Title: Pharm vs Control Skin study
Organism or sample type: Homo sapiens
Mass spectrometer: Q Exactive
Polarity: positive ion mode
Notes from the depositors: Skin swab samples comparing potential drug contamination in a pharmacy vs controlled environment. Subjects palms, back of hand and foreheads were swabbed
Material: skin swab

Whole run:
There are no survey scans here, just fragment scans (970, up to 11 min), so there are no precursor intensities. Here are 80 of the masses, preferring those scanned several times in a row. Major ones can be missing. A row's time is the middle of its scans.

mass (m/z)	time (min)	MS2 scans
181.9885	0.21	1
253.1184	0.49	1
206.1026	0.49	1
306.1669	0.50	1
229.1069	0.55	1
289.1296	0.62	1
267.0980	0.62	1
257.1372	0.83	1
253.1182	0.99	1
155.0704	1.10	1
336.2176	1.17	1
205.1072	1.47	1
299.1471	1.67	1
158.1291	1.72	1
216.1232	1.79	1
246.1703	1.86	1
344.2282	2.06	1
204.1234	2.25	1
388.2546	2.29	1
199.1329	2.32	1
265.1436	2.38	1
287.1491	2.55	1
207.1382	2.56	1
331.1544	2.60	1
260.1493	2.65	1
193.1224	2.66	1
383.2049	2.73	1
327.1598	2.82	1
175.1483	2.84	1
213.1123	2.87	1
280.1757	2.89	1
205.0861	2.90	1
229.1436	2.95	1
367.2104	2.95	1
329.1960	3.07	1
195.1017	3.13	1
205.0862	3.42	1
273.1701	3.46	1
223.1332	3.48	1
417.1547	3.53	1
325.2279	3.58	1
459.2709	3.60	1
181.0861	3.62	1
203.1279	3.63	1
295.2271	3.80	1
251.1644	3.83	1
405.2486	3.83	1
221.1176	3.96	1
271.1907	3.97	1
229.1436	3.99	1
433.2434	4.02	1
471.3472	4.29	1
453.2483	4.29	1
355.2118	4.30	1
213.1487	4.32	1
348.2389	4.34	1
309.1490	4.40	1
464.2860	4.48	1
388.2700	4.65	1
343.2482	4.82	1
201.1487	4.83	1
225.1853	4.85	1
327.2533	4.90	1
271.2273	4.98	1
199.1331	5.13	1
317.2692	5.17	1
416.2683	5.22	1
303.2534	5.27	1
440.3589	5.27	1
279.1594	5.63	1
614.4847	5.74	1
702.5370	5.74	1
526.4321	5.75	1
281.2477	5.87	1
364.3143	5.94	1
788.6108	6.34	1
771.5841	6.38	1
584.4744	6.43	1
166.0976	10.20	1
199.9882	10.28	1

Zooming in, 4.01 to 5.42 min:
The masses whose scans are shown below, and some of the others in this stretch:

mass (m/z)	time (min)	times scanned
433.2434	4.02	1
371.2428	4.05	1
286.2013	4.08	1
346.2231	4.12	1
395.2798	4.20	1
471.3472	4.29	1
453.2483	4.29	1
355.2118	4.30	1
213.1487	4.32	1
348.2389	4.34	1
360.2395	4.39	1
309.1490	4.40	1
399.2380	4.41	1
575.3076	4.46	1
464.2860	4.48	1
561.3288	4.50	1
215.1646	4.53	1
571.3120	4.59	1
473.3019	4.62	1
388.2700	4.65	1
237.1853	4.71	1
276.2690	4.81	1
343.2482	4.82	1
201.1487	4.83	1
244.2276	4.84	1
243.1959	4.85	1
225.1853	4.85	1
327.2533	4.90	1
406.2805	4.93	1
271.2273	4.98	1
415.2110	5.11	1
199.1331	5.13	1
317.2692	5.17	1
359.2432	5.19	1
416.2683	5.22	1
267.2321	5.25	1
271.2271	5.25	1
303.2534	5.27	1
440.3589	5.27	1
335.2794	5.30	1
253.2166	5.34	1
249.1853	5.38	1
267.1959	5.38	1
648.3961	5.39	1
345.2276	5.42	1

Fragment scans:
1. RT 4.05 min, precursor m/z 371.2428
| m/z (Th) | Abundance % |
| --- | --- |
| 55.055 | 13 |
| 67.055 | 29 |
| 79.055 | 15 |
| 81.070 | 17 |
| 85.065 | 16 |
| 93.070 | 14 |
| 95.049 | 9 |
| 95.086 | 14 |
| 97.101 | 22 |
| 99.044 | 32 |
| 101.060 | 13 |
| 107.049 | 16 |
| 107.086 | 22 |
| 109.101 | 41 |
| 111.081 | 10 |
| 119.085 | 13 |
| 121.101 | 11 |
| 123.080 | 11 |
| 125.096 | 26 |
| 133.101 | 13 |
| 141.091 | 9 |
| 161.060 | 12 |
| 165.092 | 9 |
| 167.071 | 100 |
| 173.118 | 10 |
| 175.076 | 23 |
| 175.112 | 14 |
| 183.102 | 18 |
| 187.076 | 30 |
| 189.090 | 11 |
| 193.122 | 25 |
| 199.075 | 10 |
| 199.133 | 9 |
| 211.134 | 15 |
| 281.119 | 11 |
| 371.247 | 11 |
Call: C20H35O6+; most likely C20H34O6 as [M+H]+. No structure assigned.
Peak formulas, by exact mass: 371.247 precursor; 211.134 C12H19O3+; 199.133 C11H19O3+; 199.075 C13H11O2+; 193.122 C12H17O2+; 187.076 C12H11O2+; 183.102 C10H15O3+; 175.112 C12H15O+; 175.076 C11H11O2+; 173.118 C9H17O3+; 167.071 C9H11O3+; 165.092 C10H13O2+; 161.060 C10H9O2+; 141.091 C8H13O2+; 133.101 C10H13+; 125.096 C8H13O+; 121.101 C9H13+; 119.085 C9H11+; 111.081 C7H11O+; 109.101 C8H13+; 107.086 C8H11+; 107.049 C7H7O+; 101.060 C5H9O2+; 99.044 C5H7O2+; 97.101 C7H13+; 95.086 C7H11+; 95.049 C6H7O+; 93.070 C7H9+; 85.065 C5H9O+; 81.070 C6H9+; 79.055 C6H7+; 67.055 C5H7+; 55.055 C4H7+

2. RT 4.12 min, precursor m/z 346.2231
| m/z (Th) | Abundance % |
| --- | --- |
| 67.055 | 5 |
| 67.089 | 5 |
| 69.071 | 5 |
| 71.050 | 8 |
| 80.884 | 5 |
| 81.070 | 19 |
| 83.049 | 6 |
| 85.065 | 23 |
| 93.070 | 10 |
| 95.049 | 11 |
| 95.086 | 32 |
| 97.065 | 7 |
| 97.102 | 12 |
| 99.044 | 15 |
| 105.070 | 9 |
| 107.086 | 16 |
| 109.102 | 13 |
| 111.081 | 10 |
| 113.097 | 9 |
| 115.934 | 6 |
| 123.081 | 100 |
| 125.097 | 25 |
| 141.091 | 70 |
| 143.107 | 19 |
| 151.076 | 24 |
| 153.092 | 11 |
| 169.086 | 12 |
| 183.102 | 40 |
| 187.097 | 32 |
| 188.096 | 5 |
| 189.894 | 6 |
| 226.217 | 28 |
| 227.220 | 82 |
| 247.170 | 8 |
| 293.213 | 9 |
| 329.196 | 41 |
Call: Tentative composition C17H32NO6+.
Peak formulas, by exact mass: 329.196 C17H29O6+; 247.170 C16H23O2+; 226.217 C14H28NO+; 187.097 C9H15O4+; 183.102 C10H15O3+; 169.086 C9H13O3+; 153.092 C9H13O2+; 151.076 C9H11O2+; 143.107 C8H15O2+; 141.091 C8H13O2+; 125.097 C8H13O+; 113.097 C7H13O+; 111.081 C7H11O+; 109.102 C8H13+; 107.086 C8H11+; 105.070 C8H9+; 99.044 C5H7O2+; 97.102 C7H13+; 97.065 C6H9O+; 95.086 C7H11+; 95.049 C6H7O+; 93.070 C7H9+; 85.065 C5H9O+; 83.049 C5H7O+; 81.070 C6H9+; 71.050 C4H7O+; 69.071 C5H9+; 67.055 C5H7+

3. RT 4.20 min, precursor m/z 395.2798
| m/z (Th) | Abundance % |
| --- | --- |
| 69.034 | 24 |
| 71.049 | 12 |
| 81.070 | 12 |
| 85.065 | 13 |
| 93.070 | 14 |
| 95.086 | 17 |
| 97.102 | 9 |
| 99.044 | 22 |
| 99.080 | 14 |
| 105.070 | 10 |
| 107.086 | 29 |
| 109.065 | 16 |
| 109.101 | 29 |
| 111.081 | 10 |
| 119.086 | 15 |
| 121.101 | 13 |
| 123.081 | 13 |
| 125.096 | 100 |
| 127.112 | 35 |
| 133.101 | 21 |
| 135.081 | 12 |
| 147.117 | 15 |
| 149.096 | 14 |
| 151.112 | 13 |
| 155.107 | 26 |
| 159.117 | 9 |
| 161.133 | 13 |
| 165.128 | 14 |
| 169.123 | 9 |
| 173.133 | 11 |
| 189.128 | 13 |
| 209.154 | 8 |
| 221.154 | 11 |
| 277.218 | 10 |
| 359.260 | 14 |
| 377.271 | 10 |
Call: Tentative composition C23H39O5+. This spectrum alone may not be enough to confirm it.
Peak formulas, by exact mass: 221.154 C14H21O2+; 209.154 C13H21O2+; 189.128 C13H17O+; 173.133 C13H17+; 169.123 C10H17O2+; 165.128 C11H17O+; 161.133 C12H17+; 159.117 C12H15+; 155.107 C9H15O2+; 151.112 C10H15O+; 149.096 C10H13O+; 147.117 C11H15+; 135.081 C9H11O+; 133.101 C10H13+; 127.112 C8H15O+; 125.096 C8H13O+; 121.101 C9H13+; 119.086 C9H11+; 111.081 C7H11O+; 109.101 C8H13+; 109.065 C7H9O+; 107.086 C8H11+; 105.070 C8H9+; 99.080 C6H11O+; 99.044 C5H7O2+; 97.102 C7H13+; 95.086 C7H11+; 93.070 C7H9+; 85.065 C5H9O+; 81.070 C6H9+; 71.049 C4H7O+; 69.034 C4H5O+

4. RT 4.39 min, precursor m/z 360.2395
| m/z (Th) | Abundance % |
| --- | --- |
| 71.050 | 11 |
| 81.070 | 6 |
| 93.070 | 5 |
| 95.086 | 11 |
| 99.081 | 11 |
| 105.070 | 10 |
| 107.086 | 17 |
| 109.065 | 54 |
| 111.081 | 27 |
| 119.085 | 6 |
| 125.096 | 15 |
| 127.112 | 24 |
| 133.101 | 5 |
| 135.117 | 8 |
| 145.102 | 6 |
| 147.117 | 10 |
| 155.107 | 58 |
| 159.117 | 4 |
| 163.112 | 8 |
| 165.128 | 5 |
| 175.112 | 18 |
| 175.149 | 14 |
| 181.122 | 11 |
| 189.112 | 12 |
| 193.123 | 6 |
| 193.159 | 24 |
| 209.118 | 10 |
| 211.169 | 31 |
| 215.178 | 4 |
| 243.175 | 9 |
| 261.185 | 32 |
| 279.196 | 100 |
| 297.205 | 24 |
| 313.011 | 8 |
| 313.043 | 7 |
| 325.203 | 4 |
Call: Low-mass fragments fit 155.107 C9H15O2+, 147.117 C11H15+, 145.102 C11H13+, 135.117 C10H15+, 127.112 C8H15O+, 125.096 C8H13O+, 111.081 C7H11O+, 109.065 C7H9O+, 107.086 C8H11+, 105.070 C8H9+, 99.081 C6H11O+, 95.086 C7H11+, 81.070 C6H9+, 71.050 C4H7O+.

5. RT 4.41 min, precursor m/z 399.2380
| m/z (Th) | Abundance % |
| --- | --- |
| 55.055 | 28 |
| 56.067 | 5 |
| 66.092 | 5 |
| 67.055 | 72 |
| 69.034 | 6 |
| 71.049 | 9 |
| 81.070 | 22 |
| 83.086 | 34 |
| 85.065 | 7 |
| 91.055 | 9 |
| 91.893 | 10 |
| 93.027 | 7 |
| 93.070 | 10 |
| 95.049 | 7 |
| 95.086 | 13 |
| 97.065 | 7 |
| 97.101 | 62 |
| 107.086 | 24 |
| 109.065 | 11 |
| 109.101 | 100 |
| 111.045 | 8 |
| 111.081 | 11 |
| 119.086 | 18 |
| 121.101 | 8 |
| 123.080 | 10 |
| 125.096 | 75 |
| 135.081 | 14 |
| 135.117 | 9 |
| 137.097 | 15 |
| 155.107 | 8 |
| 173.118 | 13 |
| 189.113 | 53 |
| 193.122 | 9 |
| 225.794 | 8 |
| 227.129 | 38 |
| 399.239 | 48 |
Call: C21H35O7+; most likely C21H34O7 as [M+H]+. No structure assigned.
Peak formulas, by exact mass: 399.239 precursor; 227.129 C12H19O4+; 193.122 C12H17O2+; 189.113 C9H17O4+; 173.118 C9H17O3+; 155.107 C9H15O2+; 137.097 C9H13O+; 135.117 C10H15+; 135.081 C9H11O+; 125.096 C8H13O+; 121.101 C9H13+; 119.086 C9H11+; 111.081 C7H11O+; 111.045 C6H7O2+; 109.101 C8H13+; 109.065 C7H9O+; 107.086 C8H11+; 97.101 C7H13+; 97.065 C6H9O+; 95.086 C7H11+; 95.049 C6H7O+; 93.070 C7H9+; 91.055 C7H7+; 85.065 C5H9O+; 83.086 C6H11+; 81.070 C6H9+; 71.049 C4H7O+; 69.034 C4H5O+; 67.055 C5H7+; 55.055 C4H7+

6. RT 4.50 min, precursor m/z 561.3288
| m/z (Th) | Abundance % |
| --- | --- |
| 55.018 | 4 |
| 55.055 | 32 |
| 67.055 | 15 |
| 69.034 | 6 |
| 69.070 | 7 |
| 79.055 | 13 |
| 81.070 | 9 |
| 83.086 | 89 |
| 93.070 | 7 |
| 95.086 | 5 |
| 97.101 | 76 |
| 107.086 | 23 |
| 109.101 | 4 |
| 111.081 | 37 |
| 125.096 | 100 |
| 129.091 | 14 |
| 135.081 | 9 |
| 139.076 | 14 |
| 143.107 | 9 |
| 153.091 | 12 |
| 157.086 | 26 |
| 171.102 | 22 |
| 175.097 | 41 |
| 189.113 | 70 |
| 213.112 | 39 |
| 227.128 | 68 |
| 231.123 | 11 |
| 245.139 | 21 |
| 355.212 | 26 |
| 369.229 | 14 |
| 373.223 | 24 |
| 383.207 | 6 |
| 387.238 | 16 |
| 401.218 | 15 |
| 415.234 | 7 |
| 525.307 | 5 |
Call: Tentative composition C28H49O11+.
Peak formulas, by exact mass: 525.307 C28H45O9+; 415.234 C21H35O8+; 401.218 C20H33O8+; 387.238 C20H35O7+; 383.207 C20H31O7+; 373.223 C19H33O7+; 355.212 C19H31O6+; 245.139 C12H21O5+; 231.123 C11H19O5+; 227.128 C12H19O4+; 213.112 C11H17O4+; 189.113 C9H17O4+; 175.097 C8H15O4+; 171.102 C9H15O3+; 157.086 C8H13O3+; 153.091 C9H13O2+; 143.107 C8H15O2+; 139.076 C8H11O2+; 135.081 C9H11O+; 129.091 C7H13O2+; 125.096 C8H13O+; 111.081 C7H11O+; 109.101 C8H13+; 107.086 C8H11+; 97.101 C7H13+; 95.086 C7H11+; 93.070 C7H9+; 83.086 C6H11+; 81.070 C6H9+; 79.055 C6H7+; 69.070 C5H9+; 69.034 C4H5O+; 67.055 C5H7+; 55.055 C4H7+; 55.018 C3H3O+

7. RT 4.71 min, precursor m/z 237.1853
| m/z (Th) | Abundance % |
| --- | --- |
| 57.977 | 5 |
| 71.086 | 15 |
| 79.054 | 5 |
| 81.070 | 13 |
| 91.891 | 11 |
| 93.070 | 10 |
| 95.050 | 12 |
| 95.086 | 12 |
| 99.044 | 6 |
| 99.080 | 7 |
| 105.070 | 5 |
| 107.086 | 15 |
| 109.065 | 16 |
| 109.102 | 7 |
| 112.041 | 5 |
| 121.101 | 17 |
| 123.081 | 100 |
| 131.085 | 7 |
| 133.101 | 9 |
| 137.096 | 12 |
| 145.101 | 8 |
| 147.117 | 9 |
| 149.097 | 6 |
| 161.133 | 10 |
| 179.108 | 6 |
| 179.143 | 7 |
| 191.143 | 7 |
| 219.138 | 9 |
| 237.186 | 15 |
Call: C15H25O2+; most likely C15H24O2 as [M+H]+. No structure assigned.
Peak formulas, by exact mass: 237.186 precursor; 191.143 C13H19O+; 179.143 C12H19O+; 161.133 C12H17+; 149.097 C10H13O+; 147.117 C11H15+; 137.096 C9H13O+; 133.101 C10H13+; 121.101 C9H13+; 109.102 C8H13+; 109.065 C7H9O+; 107.086 C8H11+; 105.070 C8H9+; 99.080 C6H11O+; 99.044 C5H7O2+; 95.086 C7H11+; 95.050 C6H7O+; 93.070 C7H9+; 81.070 C6H9+; 79.054 C6H7+; 71.086 C5H11+

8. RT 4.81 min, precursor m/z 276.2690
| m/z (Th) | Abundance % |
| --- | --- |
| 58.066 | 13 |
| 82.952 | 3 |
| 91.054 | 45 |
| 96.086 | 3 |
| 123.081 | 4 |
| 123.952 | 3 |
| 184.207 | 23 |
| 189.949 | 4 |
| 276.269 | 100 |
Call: Likely Benzyl-dimethyl-decylammonium, CCCCCCCCCC[N+](C)(C)Cc1ccccc1 or a close isomer (C19H34N, [M]+). Class: Benzene and substituted derivatives.
Peak formulas, by exact mass: 276.269 precursor; 184.207 C12H26N+; 91.054 C7H7+; 58.066 C3H8N+

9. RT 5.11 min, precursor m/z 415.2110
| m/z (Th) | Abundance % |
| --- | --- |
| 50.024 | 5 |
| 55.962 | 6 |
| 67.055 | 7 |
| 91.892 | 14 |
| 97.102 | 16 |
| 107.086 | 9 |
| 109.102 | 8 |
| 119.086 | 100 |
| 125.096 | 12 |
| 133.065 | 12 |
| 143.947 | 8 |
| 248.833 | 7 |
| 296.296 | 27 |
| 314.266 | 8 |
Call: Low-mass fragments fit 125.096 C8H13O+, 119.086 C9H11+, 107.086 C8H11+, 97.102 C7H13+, 67.055 C5H7+. Formula candidates: C24H31O6+ 0.14.

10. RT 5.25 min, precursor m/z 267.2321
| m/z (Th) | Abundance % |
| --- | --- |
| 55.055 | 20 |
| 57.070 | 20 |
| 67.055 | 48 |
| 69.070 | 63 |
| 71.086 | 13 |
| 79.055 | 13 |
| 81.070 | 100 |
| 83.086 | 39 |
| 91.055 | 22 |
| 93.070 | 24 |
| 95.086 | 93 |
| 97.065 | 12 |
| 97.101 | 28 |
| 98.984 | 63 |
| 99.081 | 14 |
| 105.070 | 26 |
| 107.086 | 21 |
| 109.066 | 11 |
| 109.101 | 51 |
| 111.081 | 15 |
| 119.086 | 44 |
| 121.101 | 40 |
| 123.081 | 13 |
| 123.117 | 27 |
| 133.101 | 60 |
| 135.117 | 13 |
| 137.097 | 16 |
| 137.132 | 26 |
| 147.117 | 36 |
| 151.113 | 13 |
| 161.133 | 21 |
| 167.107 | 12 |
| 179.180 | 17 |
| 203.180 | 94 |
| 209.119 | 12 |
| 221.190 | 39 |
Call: Composition C17H31O2+; not identified further.
Peak formulas, by exact mass: 221.190 C15H25O+; 203.180 C15H23+; 179.180 C13H23+; 167.107 C10H15O2+; 151.113 C10H15O+; 137.132 C10H17+; 137.097 C9H13O+; 135.117 C10H15+; 133.101 C10H13+; 123.117 C9H15+; 121.101 C9H13+; 119.086 C9H11+; 111.081 C7H11O+; 109.101 C8H13+; 109.066 C7H9O+; 107.086 C8H11+; 105.070 C8H9+; 99.081 C6H11O+; 97.101 C7H13+; 97.065 C6H9O+; 95.086 C7H11+; 93.070 C7H9+; 91.055 C7H7+; 83.086 C6H11+; 81.070 C6H9+; 79.055 C6H7+; 71.086 C5H11+; 69.070 C5H9+; 67.055 C5H7+; 57.070 C4H9+; 55.055 C4H7+

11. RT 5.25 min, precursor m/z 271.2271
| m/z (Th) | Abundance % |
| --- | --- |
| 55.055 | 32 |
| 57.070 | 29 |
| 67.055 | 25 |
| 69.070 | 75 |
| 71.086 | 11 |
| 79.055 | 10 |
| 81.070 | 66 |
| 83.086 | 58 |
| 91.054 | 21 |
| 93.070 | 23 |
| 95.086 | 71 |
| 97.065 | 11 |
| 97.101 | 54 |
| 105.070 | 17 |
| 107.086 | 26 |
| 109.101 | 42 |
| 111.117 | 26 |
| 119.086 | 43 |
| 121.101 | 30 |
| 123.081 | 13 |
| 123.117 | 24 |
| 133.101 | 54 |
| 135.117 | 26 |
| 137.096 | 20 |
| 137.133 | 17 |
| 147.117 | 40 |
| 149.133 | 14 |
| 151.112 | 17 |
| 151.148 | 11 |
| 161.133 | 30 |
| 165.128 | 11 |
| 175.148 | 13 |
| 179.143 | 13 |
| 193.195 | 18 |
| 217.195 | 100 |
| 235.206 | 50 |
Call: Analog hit: Nephrosteranic acid | CCCCCCCCCCCC1OC(=O)C(C)C1C(=O)O | [M+H]+ | delta -27.9949 | -CO. Ion C16H31O3+, neutral C16H30O3. The formula is firmer than the structure.
Peak formulas, by exact mass: 235.206 C16H27O+; 217.195 C16H25+; 175.148 C13H19+; 149.133 C11H17+; 147.117 C11H15+; 137.133 C10H17+; 137.096 C9H13O+; 135.117 C10H15+; 133.101 C10H13+; 123.117 C9H15+; 121.101 C9H13+; 119.086 C9H11+; 109.101 C8H13+; 107.086 C8H11+; 105.070 C8H9+; 97.101 C7H13+; 97.065 C6H9O+; 95.086 C7H11+; 93.070 C7H9+; 91.054 C7H7+; 83.086 C6H11+; 81.070 C6H9+; 79.055 C6H7+; 71.086 C5H11+; 69.070 C5H9+; 67.055 C5H7+; 57.070 C4H9+; 55.055 C4H7+

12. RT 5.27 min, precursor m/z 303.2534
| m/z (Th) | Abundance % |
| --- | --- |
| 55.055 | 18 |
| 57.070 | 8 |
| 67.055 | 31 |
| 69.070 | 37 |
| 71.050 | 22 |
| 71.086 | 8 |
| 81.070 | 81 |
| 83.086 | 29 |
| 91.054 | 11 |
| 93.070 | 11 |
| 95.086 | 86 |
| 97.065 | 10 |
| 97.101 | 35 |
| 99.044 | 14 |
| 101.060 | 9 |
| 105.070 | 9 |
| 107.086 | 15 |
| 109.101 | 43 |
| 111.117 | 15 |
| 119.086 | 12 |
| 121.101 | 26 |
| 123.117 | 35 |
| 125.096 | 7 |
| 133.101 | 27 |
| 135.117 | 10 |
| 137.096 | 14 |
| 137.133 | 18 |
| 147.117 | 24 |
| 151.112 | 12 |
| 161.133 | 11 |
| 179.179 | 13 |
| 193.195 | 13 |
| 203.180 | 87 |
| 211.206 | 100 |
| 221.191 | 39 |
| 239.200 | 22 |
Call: C17H35O4+; most likely C17H34O4 as [M+H]+. No structure assigned. Class: Fatty Acyls.
Peak formulas, by exact mass: 239.200 C15H27O2+; 221.191 C15H25O+; 211.206 C14H27O+; 203.180 C15H23+; 193.195 C14H25+; 161.133 C12H17+; 151.112 C10H15O+; 147.117 C11H15+; 137.133 C10H17+; 137.096 C9H13O+; 135.117 C10H15+; 133.101 C10H13+; 125.096 C8H13O+; 123.117 C9H15+; 121.101 C9H13+; 119.086 C9H11+; 111.117 C8H15+; 109.101 C8H13+; 107.086 C8H11+; 105.070 C8H9+; 101.060 C5H9O2+; 99.044 C5H7O2+; 97.101 C7H13+; 97.065 C6H9O+; 95.086 C7H11+; 93.070 C7H9+; 91.054 C7H7+; 83.086 C6H11+; 81.070 C6H9+; 71.086 C5H11+; 71.050 C4H7O+; 69.070 C5H9+; 67.055 C5H7+; 57.070 C4H9+; 55.055 C4H7+

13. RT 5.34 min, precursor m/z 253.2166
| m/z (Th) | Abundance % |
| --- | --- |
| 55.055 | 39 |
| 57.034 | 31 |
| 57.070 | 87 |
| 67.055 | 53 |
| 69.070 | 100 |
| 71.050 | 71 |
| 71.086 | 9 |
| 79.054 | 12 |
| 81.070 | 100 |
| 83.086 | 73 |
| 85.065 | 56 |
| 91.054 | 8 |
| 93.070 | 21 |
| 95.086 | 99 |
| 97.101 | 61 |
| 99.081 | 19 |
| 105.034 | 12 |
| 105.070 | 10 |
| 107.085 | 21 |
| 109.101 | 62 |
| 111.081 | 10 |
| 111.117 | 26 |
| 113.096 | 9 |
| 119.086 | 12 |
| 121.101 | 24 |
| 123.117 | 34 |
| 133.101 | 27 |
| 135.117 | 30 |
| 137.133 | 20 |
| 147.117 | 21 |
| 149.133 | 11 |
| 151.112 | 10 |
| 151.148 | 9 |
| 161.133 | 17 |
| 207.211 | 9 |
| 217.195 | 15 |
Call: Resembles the [M+H]+ spectrum of FA 18:1 (m/z 283.2632); the precursor differs by -C2H6. Formula C16H28O2, [M+H]+. The formula is firmer than the structure.
Peak formulas, by exact mass: 217.195 C16H25+; 151.148 C11H19+; 149.133 C11H17+; 137.133 C10H17+; 135.117 C10H15+; 133.101 C10H13+; 123.117 C9H15+; 121.101 C9H13+; 119.086 C9H11+; 113.096 C7H13O+; 111.117 C8H15+; 111.081 C7H11O+; 109.101 C8H13+; 107.085 C8H11+; 105.070 C8H9+; 99.081 C6H11O+; 97.101 C7H13+; 95.086 C7H11+; 93.070 C7H9+; 91.054 C7H7+; 85.065 C5H9O+; 83.086 C6H11+; 81.070 C6H9+; 79.054 C6H7+; 71.086 C5H11+; 71.050 C4H7O+; 69.070 C5H9+; 67.055 C5H7+; 57.070 C4H9+; 57.034 C3H5O+; 55.055 C4H7+

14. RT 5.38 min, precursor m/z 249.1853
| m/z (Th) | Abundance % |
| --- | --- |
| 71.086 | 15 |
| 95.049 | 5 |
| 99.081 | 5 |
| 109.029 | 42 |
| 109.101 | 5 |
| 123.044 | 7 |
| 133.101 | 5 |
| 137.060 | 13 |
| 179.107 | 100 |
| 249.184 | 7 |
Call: Composition C16H25O2+; not identified further.
Peak formulas, by exact mass: 249.184 precursor; 179.107 C11H15O2+; 137.060 C8H9O2+; 133.101 C10H13+; 123.044 C7H7O2+; 109.101 C8H13+; 109.029 C6H5O2+; 99.081 C6H11O+; 95.049 C6H7O+; 71.086 C5H11+
Candidates for C16H24O2 [M+H]+, with the chance of each: 2,5-bis(2-methylbutan-2-yl)cyclohexa-2,5-diene-1,4-dione, CCC(C)(C)C1=CC(=O)C(C(C)(C)CC)=CC1=O 26%; 11-hydroxyhexadeca-7,9-diyn-6-one, CCCCCC(=O)C#CC#CC(O)CCCCC 12%; none of these 62%

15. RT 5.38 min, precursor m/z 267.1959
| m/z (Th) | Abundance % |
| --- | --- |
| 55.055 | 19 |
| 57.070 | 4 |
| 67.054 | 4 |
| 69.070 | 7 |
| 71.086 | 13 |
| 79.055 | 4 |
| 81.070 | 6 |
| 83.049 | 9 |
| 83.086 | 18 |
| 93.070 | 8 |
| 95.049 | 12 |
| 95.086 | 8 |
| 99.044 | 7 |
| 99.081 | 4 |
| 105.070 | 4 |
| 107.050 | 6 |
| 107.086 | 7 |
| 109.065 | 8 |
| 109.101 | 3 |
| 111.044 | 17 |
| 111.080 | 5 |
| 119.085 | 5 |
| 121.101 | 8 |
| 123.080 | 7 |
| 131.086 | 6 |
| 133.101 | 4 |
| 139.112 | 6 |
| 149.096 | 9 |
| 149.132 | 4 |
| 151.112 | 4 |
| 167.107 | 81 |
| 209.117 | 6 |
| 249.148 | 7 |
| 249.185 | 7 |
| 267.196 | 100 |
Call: Composition C16H27O3+; not identified further.
Peak formulas, by exact mass: 267.196 precursor; 249.185 C16H25O2+; 209.117 C12H17O3+; 167.107 C10H15O2+; 151.112 C10H15O+; 149.132 C11H17+; 149.096 C10H13O+; 139.112 C9H15O+; 133.101 C10H13+; 131.086 C10H11+; 121.101 C9H13+; 119.085 C9H11+; 111.080 C7H11O+; 111.044 C6H7O2+; 109.101 C8H13+; 109.065 C7H9O+; 107.086 C8H11+; 107.050 C7H7O+; 105.070 C8H9+; 99.081 C6H11O+; 99.044 C5H7O2+; 95.086 C7H11+; 95.049 C6H7O+; 93.070 C7H9+; 83.086 C6H11+; 83.049 C5H7O+; 81.070 C6H9+; 79.055 C6H7+; 71.086 C5H11+; 69.070 C5H9+; 67.054 C5H7+; 57.070 C4H9+; 55.055 C4H7+

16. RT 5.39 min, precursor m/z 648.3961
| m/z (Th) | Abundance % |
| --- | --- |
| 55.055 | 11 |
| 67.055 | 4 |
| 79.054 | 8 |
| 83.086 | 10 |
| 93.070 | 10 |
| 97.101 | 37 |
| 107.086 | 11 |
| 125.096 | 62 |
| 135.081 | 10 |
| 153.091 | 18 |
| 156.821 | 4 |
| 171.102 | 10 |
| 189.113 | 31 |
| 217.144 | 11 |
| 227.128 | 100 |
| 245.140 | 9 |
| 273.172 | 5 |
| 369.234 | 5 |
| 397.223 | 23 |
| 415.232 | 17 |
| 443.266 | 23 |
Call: C32H58NO12+; most likely C32H54O12 as [M+NH4]+. No structure assigned.
Peak formulas, by exact mass: 443.266 C23H39O8+; 415.232 C21H35O8+; 397.223 C21H33O7+; 227.128 C12H19O4+; 217.144 C11H21O4+; 189.113 C9H17O4+; 171.102 C9H15O3+; 153.091 C9H13O2+; 135.081 C9H11O+; 125.096 C8H13O+; 107.086 C8H11+; 97.101 C7H13+; 93.070 C7H9+; 83.086 C6H11+; 79.054 C6H7+; 67.055 C5H7+; 55.055 C4H7+

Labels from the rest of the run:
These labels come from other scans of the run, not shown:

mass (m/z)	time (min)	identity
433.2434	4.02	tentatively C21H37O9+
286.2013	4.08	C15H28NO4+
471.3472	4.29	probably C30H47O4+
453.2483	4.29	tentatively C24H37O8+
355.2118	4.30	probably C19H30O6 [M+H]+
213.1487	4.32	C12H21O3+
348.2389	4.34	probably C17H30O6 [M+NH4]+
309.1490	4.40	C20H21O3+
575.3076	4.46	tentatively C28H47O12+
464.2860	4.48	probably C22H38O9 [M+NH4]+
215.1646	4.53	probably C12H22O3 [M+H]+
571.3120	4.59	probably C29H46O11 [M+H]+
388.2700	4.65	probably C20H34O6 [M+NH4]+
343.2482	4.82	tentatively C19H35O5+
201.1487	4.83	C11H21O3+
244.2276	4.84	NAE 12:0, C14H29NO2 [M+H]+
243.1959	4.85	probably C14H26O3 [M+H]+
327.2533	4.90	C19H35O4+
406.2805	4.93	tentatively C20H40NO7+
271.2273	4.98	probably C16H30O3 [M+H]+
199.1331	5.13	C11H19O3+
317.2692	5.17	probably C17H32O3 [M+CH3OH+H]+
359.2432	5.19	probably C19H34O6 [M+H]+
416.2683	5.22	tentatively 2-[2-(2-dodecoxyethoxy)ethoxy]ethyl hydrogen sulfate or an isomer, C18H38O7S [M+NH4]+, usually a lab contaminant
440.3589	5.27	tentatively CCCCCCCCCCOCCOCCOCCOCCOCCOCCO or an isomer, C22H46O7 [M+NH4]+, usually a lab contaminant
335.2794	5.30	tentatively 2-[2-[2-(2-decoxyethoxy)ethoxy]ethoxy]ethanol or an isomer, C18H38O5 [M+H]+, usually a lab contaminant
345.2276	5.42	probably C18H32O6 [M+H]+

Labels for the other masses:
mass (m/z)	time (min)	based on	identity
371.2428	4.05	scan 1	probably C20H34O6 [M+H]+
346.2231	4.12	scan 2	tentatively C17H32NO6+
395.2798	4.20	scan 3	tentatively C23H39O5+
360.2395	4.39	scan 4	not assigned
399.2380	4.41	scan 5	probably C21H34O7 [M+H]+
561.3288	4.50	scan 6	tentatively C28H49O11+
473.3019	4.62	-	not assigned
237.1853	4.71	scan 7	probably C15H24O2 [M+H]+
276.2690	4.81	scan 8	likely Benzyl-dimethyl-decylammonium or an isomer, C19H34N [M]+, usually a lab contaminant
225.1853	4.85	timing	probably [M+H-H2O]+ of the molecule that gives 243.1959 (C14H26O3)
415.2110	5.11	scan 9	not assigned
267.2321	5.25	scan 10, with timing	probably [M+H-2H2O]+ of the molecule that gives 303.2534 (C17H34O4)
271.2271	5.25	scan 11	probably C16H30O3 [M+H]+
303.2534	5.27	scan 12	probably C17H34O4 [M+H]+
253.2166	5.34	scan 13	probably C16H28O2 [M+H]+
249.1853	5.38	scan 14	C16H25O2+
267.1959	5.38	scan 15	C16H27O3+
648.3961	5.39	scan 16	probably C32H54O12 [M+NH4]+

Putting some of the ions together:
- At 4.85 min, 2 masses probably come from one molecule, C14H26O3: 243.1959 [M+H]+ and 225.1853 [M+H-H2O]+.
- At 5.27 min, 2 masses probably come from one molecule, C17H34O4: 303.2534 [M+H]+ and 267.2321 [M+H-2H2O]+.